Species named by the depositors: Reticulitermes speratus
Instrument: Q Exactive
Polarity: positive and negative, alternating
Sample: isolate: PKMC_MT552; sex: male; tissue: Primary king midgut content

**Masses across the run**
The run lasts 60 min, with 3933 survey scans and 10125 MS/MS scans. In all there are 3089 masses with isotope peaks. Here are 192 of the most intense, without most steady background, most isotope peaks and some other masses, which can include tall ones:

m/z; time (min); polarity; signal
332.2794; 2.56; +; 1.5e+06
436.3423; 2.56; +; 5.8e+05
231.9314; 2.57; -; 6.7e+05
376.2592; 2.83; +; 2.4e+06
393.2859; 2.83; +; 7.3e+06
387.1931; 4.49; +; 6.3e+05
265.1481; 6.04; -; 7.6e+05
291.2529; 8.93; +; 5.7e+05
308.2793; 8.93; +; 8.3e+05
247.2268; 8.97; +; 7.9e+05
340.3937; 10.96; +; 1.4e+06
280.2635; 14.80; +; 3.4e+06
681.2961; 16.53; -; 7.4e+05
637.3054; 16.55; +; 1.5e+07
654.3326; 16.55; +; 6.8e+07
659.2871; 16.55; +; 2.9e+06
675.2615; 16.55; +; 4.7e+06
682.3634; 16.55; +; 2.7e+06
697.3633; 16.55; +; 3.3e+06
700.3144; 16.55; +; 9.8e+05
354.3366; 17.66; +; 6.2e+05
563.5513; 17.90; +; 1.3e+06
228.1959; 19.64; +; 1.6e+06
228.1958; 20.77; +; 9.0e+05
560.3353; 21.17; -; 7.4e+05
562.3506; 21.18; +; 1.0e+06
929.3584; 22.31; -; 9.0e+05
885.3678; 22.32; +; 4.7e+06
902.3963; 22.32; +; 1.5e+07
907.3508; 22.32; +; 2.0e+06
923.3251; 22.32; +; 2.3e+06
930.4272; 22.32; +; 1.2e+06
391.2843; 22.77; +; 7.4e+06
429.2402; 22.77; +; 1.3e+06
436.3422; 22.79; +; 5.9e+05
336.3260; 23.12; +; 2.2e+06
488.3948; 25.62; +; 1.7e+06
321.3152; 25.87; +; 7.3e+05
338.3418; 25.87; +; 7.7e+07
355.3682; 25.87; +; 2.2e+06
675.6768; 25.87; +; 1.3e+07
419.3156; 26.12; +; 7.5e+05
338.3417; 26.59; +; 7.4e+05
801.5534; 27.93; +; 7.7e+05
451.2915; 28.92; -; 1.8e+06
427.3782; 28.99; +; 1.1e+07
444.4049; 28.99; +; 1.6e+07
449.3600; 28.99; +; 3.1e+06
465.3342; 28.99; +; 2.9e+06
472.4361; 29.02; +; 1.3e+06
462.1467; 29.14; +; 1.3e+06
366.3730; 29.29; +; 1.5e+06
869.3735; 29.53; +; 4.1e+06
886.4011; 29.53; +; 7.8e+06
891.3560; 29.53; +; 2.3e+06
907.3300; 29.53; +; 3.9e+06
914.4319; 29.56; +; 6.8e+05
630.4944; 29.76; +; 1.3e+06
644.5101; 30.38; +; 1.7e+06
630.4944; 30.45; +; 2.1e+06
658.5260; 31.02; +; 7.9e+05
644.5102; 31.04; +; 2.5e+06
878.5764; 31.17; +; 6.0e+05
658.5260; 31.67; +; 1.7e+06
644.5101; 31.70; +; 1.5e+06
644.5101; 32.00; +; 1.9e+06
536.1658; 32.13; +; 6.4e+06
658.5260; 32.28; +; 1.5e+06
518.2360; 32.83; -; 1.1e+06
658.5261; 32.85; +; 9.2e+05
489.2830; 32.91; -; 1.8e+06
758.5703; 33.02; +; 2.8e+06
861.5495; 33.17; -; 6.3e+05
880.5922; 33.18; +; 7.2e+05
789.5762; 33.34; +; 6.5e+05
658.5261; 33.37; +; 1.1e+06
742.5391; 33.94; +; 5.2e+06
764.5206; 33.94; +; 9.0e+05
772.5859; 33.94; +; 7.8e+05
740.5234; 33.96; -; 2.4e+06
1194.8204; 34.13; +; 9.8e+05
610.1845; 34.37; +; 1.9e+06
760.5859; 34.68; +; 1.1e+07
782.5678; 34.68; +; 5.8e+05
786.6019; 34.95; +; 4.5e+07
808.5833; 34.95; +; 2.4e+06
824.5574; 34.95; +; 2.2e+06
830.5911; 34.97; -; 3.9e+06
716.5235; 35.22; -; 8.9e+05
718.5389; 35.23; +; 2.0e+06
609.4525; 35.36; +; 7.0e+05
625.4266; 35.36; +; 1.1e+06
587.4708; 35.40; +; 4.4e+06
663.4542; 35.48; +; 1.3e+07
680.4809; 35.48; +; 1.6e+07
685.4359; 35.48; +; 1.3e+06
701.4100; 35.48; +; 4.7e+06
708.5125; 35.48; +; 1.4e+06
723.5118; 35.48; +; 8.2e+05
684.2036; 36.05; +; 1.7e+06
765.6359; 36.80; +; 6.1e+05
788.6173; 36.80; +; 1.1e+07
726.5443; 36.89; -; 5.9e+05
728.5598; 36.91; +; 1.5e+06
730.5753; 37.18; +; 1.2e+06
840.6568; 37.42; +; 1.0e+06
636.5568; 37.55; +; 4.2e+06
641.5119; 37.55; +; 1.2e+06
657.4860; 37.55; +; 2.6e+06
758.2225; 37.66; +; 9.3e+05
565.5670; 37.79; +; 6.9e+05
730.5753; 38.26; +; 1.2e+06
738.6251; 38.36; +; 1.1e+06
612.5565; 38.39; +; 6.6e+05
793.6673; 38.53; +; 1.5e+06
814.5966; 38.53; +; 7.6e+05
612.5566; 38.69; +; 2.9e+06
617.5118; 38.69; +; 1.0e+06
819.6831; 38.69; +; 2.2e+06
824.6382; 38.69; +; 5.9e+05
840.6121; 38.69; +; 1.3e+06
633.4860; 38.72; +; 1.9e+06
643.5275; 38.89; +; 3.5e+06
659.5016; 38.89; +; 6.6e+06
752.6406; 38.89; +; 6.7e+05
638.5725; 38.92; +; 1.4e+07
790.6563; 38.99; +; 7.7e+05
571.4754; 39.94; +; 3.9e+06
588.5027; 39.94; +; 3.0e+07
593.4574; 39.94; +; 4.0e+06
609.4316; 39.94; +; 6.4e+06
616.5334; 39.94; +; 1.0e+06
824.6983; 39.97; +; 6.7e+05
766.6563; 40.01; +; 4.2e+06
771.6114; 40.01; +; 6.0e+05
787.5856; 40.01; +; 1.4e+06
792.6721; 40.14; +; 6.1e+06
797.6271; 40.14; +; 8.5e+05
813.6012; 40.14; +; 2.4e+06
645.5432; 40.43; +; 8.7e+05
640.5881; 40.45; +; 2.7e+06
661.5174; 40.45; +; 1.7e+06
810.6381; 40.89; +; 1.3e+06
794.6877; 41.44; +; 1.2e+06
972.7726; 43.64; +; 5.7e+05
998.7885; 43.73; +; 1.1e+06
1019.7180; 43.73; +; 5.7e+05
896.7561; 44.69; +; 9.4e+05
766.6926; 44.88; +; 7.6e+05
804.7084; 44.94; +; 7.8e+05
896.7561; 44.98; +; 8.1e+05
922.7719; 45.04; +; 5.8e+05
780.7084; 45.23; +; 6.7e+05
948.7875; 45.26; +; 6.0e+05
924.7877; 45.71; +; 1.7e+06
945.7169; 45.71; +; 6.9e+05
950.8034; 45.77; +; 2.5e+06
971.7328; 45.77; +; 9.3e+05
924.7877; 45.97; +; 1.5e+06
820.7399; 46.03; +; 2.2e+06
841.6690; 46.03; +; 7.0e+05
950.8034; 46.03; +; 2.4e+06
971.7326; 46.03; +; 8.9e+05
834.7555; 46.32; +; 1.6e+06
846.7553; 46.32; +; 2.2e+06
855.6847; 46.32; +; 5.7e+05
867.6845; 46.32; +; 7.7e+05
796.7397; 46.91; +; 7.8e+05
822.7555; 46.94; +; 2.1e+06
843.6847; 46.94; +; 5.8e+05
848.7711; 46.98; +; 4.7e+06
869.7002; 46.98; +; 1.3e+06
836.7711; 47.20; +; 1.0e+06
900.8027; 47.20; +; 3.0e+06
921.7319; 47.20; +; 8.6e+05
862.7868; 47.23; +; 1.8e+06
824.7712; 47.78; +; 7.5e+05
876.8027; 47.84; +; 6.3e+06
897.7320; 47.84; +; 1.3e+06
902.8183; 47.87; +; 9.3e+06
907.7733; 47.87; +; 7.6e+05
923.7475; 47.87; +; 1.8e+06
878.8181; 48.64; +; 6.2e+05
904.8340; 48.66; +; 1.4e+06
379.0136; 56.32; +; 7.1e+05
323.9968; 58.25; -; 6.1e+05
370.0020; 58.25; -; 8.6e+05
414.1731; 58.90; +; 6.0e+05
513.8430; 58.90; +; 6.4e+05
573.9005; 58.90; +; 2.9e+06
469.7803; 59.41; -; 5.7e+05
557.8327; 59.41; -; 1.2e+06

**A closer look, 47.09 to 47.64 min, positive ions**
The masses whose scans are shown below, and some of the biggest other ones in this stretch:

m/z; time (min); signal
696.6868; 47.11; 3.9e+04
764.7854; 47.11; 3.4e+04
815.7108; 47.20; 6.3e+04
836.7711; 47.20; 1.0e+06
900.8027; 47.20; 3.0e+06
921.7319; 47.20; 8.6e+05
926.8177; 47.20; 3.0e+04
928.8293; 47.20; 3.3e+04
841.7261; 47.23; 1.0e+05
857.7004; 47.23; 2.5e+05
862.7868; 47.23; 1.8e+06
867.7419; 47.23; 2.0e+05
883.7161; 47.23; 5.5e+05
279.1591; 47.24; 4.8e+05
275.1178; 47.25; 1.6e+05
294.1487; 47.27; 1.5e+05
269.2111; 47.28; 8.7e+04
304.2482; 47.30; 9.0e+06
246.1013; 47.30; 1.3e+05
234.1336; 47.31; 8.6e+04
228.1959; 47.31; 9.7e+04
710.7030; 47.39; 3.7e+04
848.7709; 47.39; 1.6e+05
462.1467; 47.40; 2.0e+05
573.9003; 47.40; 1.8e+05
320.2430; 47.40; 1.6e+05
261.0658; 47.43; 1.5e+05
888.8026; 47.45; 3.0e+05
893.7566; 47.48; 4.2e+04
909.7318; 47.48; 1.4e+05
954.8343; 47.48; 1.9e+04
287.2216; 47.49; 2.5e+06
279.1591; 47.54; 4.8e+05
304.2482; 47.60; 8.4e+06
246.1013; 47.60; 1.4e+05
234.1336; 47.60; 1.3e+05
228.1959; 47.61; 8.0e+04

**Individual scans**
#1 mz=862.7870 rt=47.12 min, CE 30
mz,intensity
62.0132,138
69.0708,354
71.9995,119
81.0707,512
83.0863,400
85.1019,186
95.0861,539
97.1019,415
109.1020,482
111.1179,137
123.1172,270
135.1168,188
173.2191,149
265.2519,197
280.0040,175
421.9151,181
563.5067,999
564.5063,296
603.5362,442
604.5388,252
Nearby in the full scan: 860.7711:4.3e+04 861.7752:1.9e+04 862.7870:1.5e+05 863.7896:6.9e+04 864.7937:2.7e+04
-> [M+NH4]+ of TG 51:2, C54H100O6 (rule-based lipid annotation).
Assigned peaks:
- m/z 603.5362 C39H71O4+
- m/z 135.1168 C10H15+
- m/z 123.1172 C9H15+
- m/z 111.1179 C8H15+
- m/z 109.1020 C8H13+
- m/z 97.1019 C7H13+
- m/z 95.0861 C7H11+
- m/z 85.1019 C6H13+
- m/z 83.0863 C6H11+
- m/z 81.0707 C6H9+
- m/z 69.0708 C5H9+

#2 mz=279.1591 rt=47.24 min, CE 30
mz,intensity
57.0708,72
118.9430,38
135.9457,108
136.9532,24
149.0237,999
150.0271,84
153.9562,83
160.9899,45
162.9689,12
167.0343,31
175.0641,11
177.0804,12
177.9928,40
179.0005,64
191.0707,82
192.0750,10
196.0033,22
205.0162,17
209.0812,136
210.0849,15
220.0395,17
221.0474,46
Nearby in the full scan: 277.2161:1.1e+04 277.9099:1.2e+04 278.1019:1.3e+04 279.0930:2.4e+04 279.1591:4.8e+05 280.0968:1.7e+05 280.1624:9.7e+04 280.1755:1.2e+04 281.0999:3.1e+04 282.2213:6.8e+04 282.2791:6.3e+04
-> C16H23O4+; most likely C16H22O4 as [M+H]+. No structure assigned. (p = 1.00).
Assigned peaks:
- m/z 209.0812 C11H13O4+ (C5H10 lost)
- m/z 191.0707 C11H11O3+ (C5H12O lost)
- m/z 149.0237 C8H5O3+ (C8H18O lost)
- m/z 57.0708 C4H9+

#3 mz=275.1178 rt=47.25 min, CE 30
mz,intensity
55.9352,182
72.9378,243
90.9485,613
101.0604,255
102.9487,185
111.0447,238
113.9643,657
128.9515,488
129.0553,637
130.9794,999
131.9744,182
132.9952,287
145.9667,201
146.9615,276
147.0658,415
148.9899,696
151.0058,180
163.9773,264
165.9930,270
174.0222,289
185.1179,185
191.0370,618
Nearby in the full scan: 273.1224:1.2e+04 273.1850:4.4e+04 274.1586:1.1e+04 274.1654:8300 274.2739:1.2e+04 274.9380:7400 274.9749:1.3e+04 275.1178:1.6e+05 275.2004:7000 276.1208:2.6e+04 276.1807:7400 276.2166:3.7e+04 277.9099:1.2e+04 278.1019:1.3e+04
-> Likely iron adduct ion: FeC11H25NO3+. (p = 0.91)

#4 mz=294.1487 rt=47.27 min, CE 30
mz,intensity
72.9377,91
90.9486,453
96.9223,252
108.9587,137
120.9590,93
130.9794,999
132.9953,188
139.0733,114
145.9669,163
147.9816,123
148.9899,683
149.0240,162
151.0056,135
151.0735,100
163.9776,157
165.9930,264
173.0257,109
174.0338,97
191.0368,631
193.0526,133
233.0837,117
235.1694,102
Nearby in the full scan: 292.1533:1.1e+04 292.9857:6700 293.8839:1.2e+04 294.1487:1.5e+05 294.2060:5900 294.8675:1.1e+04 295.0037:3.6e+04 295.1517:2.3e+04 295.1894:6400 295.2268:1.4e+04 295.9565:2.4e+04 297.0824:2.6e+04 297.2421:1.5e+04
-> Likely iron adduct ion: FeC12H30O4+. (p = 0.83)

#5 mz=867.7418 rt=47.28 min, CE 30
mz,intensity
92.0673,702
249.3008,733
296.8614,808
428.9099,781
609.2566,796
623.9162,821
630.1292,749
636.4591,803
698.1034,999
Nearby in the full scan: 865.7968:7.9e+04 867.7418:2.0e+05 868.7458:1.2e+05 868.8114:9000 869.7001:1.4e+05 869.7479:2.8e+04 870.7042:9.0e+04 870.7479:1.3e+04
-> Elutes with scan 1, and the two masses fit one molecule, C54H100O6, as [M+NH4]+ there and [M+Na]+ here. That would make the ion C54H100NaO6+.

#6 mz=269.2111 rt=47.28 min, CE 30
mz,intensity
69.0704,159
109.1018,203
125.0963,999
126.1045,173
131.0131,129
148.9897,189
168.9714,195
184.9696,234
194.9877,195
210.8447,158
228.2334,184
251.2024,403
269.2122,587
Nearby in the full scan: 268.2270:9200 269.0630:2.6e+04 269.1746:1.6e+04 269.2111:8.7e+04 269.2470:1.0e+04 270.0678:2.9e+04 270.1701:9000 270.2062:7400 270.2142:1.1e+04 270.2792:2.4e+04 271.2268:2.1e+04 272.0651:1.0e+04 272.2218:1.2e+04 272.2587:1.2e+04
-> The ion is C16H29O3+. Another ion of the same compound would help confirm this.

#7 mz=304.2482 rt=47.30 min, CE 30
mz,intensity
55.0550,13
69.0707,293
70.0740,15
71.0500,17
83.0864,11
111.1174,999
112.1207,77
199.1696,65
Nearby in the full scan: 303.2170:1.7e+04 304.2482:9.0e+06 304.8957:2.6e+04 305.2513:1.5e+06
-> [M+NH4]+ of C16H30O4, probably 2,2,4-Trimethyl-1,3-pentadienol diisobutyrate, CC(C)C(=O)OCC(C)(C)C(OC(=O)C(C)C)C(C)C. (p = 0.87).
Chance of each structure for C16H30O4 [M+NH4]+:
- 2,2,4-Trimethyl-1,3-pentadienol diisobutyrate, CC(C)C(=O)OCC(C)(C)C(OC(=O)C(C)C)C(C)C 87%
- (3-butanoyloxy-2,2,4-trimethylpentyl) butanoate, CCCC(=O)OCC(C)(C)C(OC(=O)CCC)C(C)C 4%
- not listed 9%
Assigned peaks:
- m/z 199.1696 C12H23O2+ (C4H11NO2 lost)
- m/z 111.1174 C8H15+ (C8H19NO4 lost)
- m/z 69.0707 C5H9+

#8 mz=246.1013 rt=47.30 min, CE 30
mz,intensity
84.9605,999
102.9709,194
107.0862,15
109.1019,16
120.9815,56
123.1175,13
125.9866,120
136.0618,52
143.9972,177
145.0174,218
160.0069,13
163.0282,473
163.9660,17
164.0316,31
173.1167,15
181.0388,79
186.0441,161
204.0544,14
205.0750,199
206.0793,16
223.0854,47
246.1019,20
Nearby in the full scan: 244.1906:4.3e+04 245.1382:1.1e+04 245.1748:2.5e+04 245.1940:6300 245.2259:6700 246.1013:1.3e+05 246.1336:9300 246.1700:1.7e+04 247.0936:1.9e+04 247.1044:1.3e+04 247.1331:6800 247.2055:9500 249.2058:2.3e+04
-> Likely calcium adduct ion: CaC9H20NO4+. (p = 0.85)

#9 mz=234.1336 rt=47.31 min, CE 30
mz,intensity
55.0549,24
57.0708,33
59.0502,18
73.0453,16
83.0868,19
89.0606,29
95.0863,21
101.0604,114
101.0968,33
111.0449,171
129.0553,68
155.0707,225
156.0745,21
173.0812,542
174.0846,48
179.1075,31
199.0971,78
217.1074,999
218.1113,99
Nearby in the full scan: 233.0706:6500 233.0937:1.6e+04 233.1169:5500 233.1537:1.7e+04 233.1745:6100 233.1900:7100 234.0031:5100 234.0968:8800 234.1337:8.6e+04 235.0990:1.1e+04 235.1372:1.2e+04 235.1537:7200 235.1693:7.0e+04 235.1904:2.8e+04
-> The ion is C10H20NO5+. (p = 1.00).
Assigned peaks:
- m/z 217.1074 C10H17O5+ (NH3 lost)
- m/z 199.0971 C10H15O4+ (H2O + NH3 lost)
- m/z 173.0812 C8H13O4+ (C2H7NO lost)
- m/z 155.0707 C8H11O3+
- m/z 129.0553 C6H9O3+ (C4H11NO2 lost)
- m/z 111.0449 C6H7O2+
- m/z 101.0604 C5H9O2+ (C5H11NO3 lost)

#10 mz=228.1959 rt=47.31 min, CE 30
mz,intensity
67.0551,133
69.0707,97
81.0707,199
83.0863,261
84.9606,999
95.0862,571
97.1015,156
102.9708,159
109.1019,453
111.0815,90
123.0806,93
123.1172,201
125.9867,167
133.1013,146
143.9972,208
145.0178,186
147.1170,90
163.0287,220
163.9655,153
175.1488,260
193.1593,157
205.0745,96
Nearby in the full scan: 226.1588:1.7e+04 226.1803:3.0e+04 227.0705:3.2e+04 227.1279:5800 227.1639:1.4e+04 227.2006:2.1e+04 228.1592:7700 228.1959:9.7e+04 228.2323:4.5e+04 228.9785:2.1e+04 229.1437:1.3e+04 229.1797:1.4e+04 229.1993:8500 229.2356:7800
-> The ion is C13H26NO2+. (p = 1.00).
Assigned peaks:
- m/z 193.1593 C13H21O+ (H2O + NH3 lost)
- m/z 175.1488 C13H19+ (2 H2O + NH3 lost)
- m/z 147.1170 C11H15+
- m/z 133.1013 C10H13+
- m/z 123.1172 C9H15+ (C4H11NO2 lost)
- m/z 123.0806 C8H11O+
- m/z 111.0815 C7H11O+ (C6H15NO lost)
- m/z 109.1019 C8H13+ (C5H13NO2 lost)
- m/z 97.1015 C7H13+ (C6H13NO2 lost)
- m/z 95.0862 C7H11+ (C6H15NO2 lost)
- m/z 83.0863 C6H11+ (C7H15NO2 lost)
- m/z 81.0707 C6H9+ (C7H17NO2 lost)
- m/z 69.0707 C5H9+ (C8H17NO2 lost)
- m/z 67.0551 C5H7+ (C8H19NO2 lost)

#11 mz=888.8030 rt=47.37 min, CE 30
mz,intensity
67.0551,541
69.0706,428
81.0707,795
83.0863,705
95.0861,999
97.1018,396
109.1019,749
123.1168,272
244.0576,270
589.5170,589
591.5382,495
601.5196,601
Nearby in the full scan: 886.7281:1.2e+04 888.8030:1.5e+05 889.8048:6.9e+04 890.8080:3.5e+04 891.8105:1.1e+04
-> C56H106NO6+; most likely C56H102O6 as [M+NH4]+. No structure assigned. (p = 0.96).
Assigned peaks:
- m/z 601.5196 C39H69O4+
- m/z 123.1168 C9H15+
- m/z 109.1019 C8H13+
- m/z 97.1018 C7H13+
- m/z 95.0861 C7H11+
- m/z 83.0863 C6H11+
- m/z 81.0707 C6H9+
- m/z 69.0706 C5H9+
- m/z 67.0551 C5H7+

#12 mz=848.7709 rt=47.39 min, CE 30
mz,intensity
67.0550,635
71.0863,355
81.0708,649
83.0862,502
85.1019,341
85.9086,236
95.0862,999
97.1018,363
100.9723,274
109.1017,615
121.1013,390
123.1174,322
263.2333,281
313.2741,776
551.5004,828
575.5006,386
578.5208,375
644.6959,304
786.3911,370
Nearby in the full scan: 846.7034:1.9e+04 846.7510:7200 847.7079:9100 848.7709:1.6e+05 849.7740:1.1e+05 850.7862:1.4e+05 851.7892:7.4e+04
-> Ion formula probably C53H102NO6+.
Assigned peaks:
- m/z 313.2741 C19H37O3+
- m/z 123.1174 C9H15+
- m/z 121.1013 C9H13+
- m/z 109.1017 C8H13+
- m/z 97.1018 C7H13+
- m/z 95.0862 C7H11+
- m/z 85.1019 C6H13+
- m/z 83.0862 C6H11+
- m/z 81.0708 C6H9+
- m/z 71.0863 C5H11+
- m/z 67.0550 C5H7+

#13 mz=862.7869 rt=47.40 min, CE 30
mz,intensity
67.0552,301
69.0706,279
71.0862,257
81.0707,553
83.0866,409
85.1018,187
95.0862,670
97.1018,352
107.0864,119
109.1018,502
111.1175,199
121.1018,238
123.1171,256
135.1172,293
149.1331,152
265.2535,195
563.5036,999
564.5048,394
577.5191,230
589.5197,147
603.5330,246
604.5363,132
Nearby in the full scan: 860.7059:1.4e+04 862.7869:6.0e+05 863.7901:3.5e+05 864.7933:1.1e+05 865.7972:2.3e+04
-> triacylglycerol; TG 51:2; C54H100O6; [M+NH4]+.
Assigned peaks:
- m/z 589.5197 C38H69O4+
- m/z 577.5191 C37H69O4+
- m/z 563.5036 C36H67O4+
- m/z 265.2535 C18H33O+
- m/z 149.1331 C11H17+
- m/z 135.1172 C10H15+
- m/z 123.1171 C9H15+
- m/z 121.1018 C9H13+
- m/z 111.1175 C8H15+
- m/z 109.1018 C8H13+
- m/z 107.0864 C8H11+
- m/z 97.1018 C7H13+
- m/z 95.0862 C7H11+
- m/z 85.1018 C6H13+
- m/z 83.0866 C6H11+
- m/z 81.0707 C6H9+
- m/z 71.0862 C5H11+
- m/z 69.0706 C5H9+
- m/z 67.0552 C5H7+

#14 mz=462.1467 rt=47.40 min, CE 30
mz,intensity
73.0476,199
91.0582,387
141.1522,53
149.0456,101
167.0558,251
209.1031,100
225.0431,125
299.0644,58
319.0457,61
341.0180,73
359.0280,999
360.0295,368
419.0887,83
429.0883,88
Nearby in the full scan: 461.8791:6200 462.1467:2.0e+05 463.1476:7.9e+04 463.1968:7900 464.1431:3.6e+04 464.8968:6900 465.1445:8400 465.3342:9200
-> Likely siloxane background ion. (p = 0.95)

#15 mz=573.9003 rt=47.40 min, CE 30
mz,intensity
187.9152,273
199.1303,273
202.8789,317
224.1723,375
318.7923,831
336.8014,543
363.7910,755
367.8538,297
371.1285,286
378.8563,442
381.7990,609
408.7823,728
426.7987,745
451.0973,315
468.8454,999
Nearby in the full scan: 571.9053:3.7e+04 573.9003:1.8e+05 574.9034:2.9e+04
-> Likely inorganic or metal-containing ion. (p = 0.65)

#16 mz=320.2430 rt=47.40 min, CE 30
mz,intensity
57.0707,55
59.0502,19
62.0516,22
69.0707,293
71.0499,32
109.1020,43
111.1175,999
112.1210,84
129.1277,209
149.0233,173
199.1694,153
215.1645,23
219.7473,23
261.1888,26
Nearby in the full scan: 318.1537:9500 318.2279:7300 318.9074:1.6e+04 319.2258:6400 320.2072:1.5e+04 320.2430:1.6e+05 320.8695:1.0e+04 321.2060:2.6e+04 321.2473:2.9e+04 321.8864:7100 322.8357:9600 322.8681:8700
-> C16H34NO5+; most likely C16H30O5 as [M+NH4]+. No structure assigned. (p = 0.96).
Assigned peaks:
- m/z 199.1694 C12H23O2+ (C4H11NO3 lost)
- m/z 129.1277 C8H17O+ (C8H17NO4 lost)
- m/z 111.1175 C8H15+
- m/z 109.1020 C8H13+
- m/z 69.0707 C5H9+
- m/z 57.0707 C4H9+

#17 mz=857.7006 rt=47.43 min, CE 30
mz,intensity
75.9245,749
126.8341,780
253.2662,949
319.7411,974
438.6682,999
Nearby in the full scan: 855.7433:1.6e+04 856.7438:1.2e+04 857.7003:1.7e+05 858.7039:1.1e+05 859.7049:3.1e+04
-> The ion is C52H98KO6+. Another ion of the same compound would help confirm this. Much of the strong signal is not assigned to this ion.

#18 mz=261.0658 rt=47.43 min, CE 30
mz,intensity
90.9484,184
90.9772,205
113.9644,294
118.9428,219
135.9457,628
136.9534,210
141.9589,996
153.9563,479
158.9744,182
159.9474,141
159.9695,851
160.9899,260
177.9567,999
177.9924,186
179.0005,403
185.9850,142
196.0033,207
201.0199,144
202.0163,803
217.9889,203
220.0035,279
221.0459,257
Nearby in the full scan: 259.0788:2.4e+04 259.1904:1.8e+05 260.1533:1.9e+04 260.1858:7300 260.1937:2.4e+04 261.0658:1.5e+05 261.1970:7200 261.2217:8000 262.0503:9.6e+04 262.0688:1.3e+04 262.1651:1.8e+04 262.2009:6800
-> Likely iron adduct ion: FeC9H19NO4+. (p = 0.83)

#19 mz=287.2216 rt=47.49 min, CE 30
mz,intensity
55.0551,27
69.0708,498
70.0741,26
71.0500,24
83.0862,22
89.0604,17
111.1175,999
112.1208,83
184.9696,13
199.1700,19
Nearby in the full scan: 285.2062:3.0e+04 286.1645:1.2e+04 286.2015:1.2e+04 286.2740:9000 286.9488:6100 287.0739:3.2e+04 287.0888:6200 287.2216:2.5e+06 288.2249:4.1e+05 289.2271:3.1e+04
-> [M+H]+, C16H30O4, CC(C)C(=O)OCC(C)(C)C(OC(=O)C(C)C)C(C)C, 2,2,4-Trimethyl-1,3-pentadienol diisobutyrate [level 2]. Class: Organic acids and derivatives > Carboxylic acids and derivatives.
Assigned peaks:
- m/z 111.1175 C8H15+ (C8H16O4 lost)
- m/z 71.0500 C4H7O+ from *C(=O)C(C)C
- m/z 69.0708 C5H9+
- m/z 55.0551 C4H7+

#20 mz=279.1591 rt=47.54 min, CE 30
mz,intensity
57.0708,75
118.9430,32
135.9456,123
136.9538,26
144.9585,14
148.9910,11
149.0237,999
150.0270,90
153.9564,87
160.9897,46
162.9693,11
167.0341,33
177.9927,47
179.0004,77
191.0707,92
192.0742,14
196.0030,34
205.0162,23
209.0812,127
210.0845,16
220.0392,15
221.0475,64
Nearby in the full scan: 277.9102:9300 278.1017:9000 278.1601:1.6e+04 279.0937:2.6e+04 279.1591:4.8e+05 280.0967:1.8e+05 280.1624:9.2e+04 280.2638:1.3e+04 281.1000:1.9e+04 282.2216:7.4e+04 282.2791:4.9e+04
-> C16H23O4+; most likely C16H22O4 as [M+H]+. No structure assigned. (p = 1.00).
Assigned peaks:
- m/z 209.0812 C11H13O4+ (C5H10 lost)
- m/z 191.0707 C11H11O3+ (C5H12O lost)
- m/z 149.0237 C8H5O3+ (C8H18O lost)
- m/z 57.0708 C4H9+

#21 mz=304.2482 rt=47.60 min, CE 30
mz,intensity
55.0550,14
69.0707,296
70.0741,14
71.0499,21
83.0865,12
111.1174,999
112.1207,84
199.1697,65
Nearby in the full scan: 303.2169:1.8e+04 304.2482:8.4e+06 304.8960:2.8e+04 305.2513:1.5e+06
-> [M+NH4]+ of C16H30O4, probably 2,2,4-Trimethyl-1,3-pentadienol diisobutyrate, CC(C)C(=O)OCC(C)(C)C(OC(=O)C(C)C)C(C)C. (p = 0.87).
Chance of each structure for C16H30O4 [M+NH4]+:
- 2,2,4-Trimethyl-1,3-pentadienol diisobutyrate, CC(C)C(=O)OCC(C)(C)C(OC(=O)C(C)C)C(C)C 87%
- (3-butanoyloxy-2,2,4-trimethylpentyl) butanoate, CCCC(=O)OCC(C)(C)C(OC(=O)CCC)C(C)C 4%
- not listed 9%
Assigned peaks:
- m/z 199.1697 C12H23O2+ (C4H11NO2 lost)
- m/z 111.1174 C8H15+ (C8H19NO4 lost)
- m/z 69.0707 C5H9+

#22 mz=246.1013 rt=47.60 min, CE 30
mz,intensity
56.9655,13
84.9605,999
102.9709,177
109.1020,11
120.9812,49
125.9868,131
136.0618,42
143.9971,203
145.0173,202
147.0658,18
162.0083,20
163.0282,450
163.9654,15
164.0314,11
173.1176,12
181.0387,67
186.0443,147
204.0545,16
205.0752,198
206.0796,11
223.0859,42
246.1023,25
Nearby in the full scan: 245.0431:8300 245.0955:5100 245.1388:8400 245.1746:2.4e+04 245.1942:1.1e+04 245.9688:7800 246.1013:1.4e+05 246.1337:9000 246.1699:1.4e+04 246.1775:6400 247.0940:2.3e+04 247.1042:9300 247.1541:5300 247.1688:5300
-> Likely calcium adduct ion: CaC9H20NO4+. (p = 0.85)

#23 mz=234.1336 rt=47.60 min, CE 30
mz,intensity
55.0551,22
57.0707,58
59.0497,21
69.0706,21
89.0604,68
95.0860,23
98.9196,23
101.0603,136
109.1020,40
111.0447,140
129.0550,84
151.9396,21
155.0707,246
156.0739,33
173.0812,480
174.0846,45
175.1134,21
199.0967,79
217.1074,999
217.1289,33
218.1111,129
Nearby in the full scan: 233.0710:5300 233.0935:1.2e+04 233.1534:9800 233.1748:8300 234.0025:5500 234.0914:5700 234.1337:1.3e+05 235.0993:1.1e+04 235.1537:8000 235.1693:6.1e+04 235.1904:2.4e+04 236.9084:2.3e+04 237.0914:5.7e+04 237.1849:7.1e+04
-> The ion is C10H20NO5+. (p = 1.00).
Assigned peaks:
- m/z 217.1074 C10H17O5+ (NH3 lost)
- m/z 199.0967 C10H15O4+ (H2O + NH3 lost)
- m/z 173.0812 C8H13O4+ (C2H7NO lost)
- m/z 155.0707 C8H11O3+
- m/z 129.0550 C6H9O3+ (C4H11NO2 lost)
- m/z 111.0447 C6H7O2+
- m/z 101.0603 C5H9O2+ (C5H11NO3 lost)
- m/z 89.0604 C4H9O2+ (C6H11NO3 lost)
- m/z 57.0707 C4H9+ (C6H11NO5 lost)

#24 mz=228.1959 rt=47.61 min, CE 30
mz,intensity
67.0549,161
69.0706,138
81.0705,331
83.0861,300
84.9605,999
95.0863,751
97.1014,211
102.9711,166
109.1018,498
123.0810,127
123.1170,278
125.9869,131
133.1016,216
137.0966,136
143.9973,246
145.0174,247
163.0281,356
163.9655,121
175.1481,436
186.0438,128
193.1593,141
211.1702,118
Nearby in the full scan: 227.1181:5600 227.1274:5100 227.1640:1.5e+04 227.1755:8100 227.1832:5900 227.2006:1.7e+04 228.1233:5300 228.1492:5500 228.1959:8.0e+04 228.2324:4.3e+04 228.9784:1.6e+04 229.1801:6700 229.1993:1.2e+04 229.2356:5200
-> The ion is C13H26NO2+. (p = 1.00).
Assigned peaks:
- m/z 211.1702 C13H23O2+ (NH3 lost)
- m/z 193.1593 C13H21O+ (H2O + NH3 lost)
- m/z 175.1481 C13H19+ (2 H2O + NH3 lost)
- m/z 133.1016 C10H13+
- m/z 123.1170 C9H15+ (C4H11NO2 lost)
- m/z 123.0810 C8H11O+
- m/z 109.1018 C8H13+ (C5H13NO2 lost)
- m/z 97.1014 C7H13+ (C6H13NO2 lost)
- m/z 95.0863 C7H11+ (C6H15NO2 lost)
- m/z 83.0861 C6H11+ (C7H15NO2 lost)
- m/z 81.0705 C6H9+ (C7H17NO2 lost)
- m/z 69.0706 C5H9+ (C8H17NO2 lost)
- m/z 67.0549 C5H7+ (C8H19NO2 lost)

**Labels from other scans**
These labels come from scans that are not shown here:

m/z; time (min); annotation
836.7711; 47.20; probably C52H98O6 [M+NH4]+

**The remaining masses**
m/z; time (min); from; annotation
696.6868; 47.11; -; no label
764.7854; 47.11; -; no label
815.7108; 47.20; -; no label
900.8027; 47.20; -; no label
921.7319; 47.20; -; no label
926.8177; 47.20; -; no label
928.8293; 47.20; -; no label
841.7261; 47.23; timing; probably [M+Na]+ of the molecule that gives 836.7711 (C52H98O6)
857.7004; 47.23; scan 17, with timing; probably [M+K]+ of the molecule that gives 836.7711 (C52H98O6)
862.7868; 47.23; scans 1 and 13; TG 51:2, C54H100O6 [M+NH4]+
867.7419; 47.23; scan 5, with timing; probably [M+Na]+ of the molecule that gives 862.7868 (TG 51:2)
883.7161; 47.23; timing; probably [M+K]+ of the molecule that gives 862.7868 (TG 51:2)
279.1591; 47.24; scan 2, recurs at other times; probably C16H22O4 [M+H]+ (perhaps background, or a peak's tail)
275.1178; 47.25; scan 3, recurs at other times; probably an iron adduct ion (perhaps background, or a peak's tail)
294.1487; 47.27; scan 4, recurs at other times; probably an iron adduct ion (perhaps background, or a peak's tail)
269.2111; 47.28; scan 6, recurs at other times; probably C16H29O3+ (perhaps background, or a peak's tail)
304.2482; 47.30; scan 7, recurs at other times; likely 2,2,4-Trimethyl-1,3-pentadienol diisobutyrate, C16H30O4 [M+NH4]+, usually a lab contaminant (perhaps background, or a peak's tail)
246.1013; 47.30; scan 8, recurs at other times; probably a calcium adduct ion (perhaps background, or a peak's tail)
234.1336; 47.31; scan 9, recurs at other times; C10H20NO5+ (perhaps background, or a peak's tail)
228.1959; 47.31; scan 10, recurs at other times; C13H26NO2+ (perhaps background, or a peak's tail)
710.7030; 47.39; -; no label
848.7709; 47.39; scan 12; tentatively C53H102NO6+
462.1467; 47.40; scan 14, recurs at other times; probably a siloxane background ion (perhaps background, or a peak's tail)
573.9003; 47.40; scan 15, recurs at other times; probably an inorganic or metal-containing ion (perhaps background, or a peak's tail)
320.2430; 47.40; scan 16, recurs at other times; probably C16H30O5 [M+NH4]+ (perhaps background, or a peak's tail)
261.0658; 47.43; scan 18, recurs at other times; probably an iron adduct ion (perhaps background, or a peak's tail)
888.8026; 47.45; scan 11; probably C56H102O6 [M+NH4]+
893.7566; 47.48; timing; probably [M+Na]+ of the molecule that gives 888.8026 (C56H102O6)
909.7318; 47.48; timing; probably [M+K]+ of the molecule that gives 888.8026 (C56H102O6)
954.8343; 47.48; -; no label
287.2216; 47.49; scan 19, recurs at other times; putatively 2,2,4-Trimethyl-1,3-pentadienol diisobutyrate, C16H30O4 [M+H]+, usually a lab contaminant (perhaps background, or a peak's tail)
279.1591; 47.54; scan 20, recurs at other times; probably C16H22O4 [M+H]+ (perhaps background, or a peak's tail)
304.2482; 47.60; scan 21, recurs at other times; likely 2,2,4-Trimethyl-1,3-pentadienol diisobutyrate, C16H30O4 [M+NH4]+, usually a lab contaminant (perhaps background, or a peak's tail)
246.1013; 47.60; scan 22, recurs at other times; probably a calcium adduct ion (perhaps background, or a peak's tail)
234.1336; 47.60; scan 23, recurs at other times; C10H20NO5+ (perhaps background, or a peak's tail)
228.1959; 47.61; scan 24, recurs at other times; C13H26NO2+ (perhaps background, or a peak's tail)

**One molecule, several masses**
- At 47.20 min, 3 masses probably come from one molecule, C52H98O6: 836.7711 [M+NH4]+, 841.7261 [M+Na]+ and 857.7004 [M+K]+.
- At 47.23 min, 3 masses probably come from one molecule, TG 51:2 (C54H100O6): 862.7868 [M+NH4]+, 867.7419 [M+Na]+ and 883.7161 [M+K]+.
- At 47.45 min, 3 masses probably come from one molecule, C56H102O6: 888.8026 [M+NH4]+, 893.7566 [M+Na]+ and 909.7318 [M+K]+.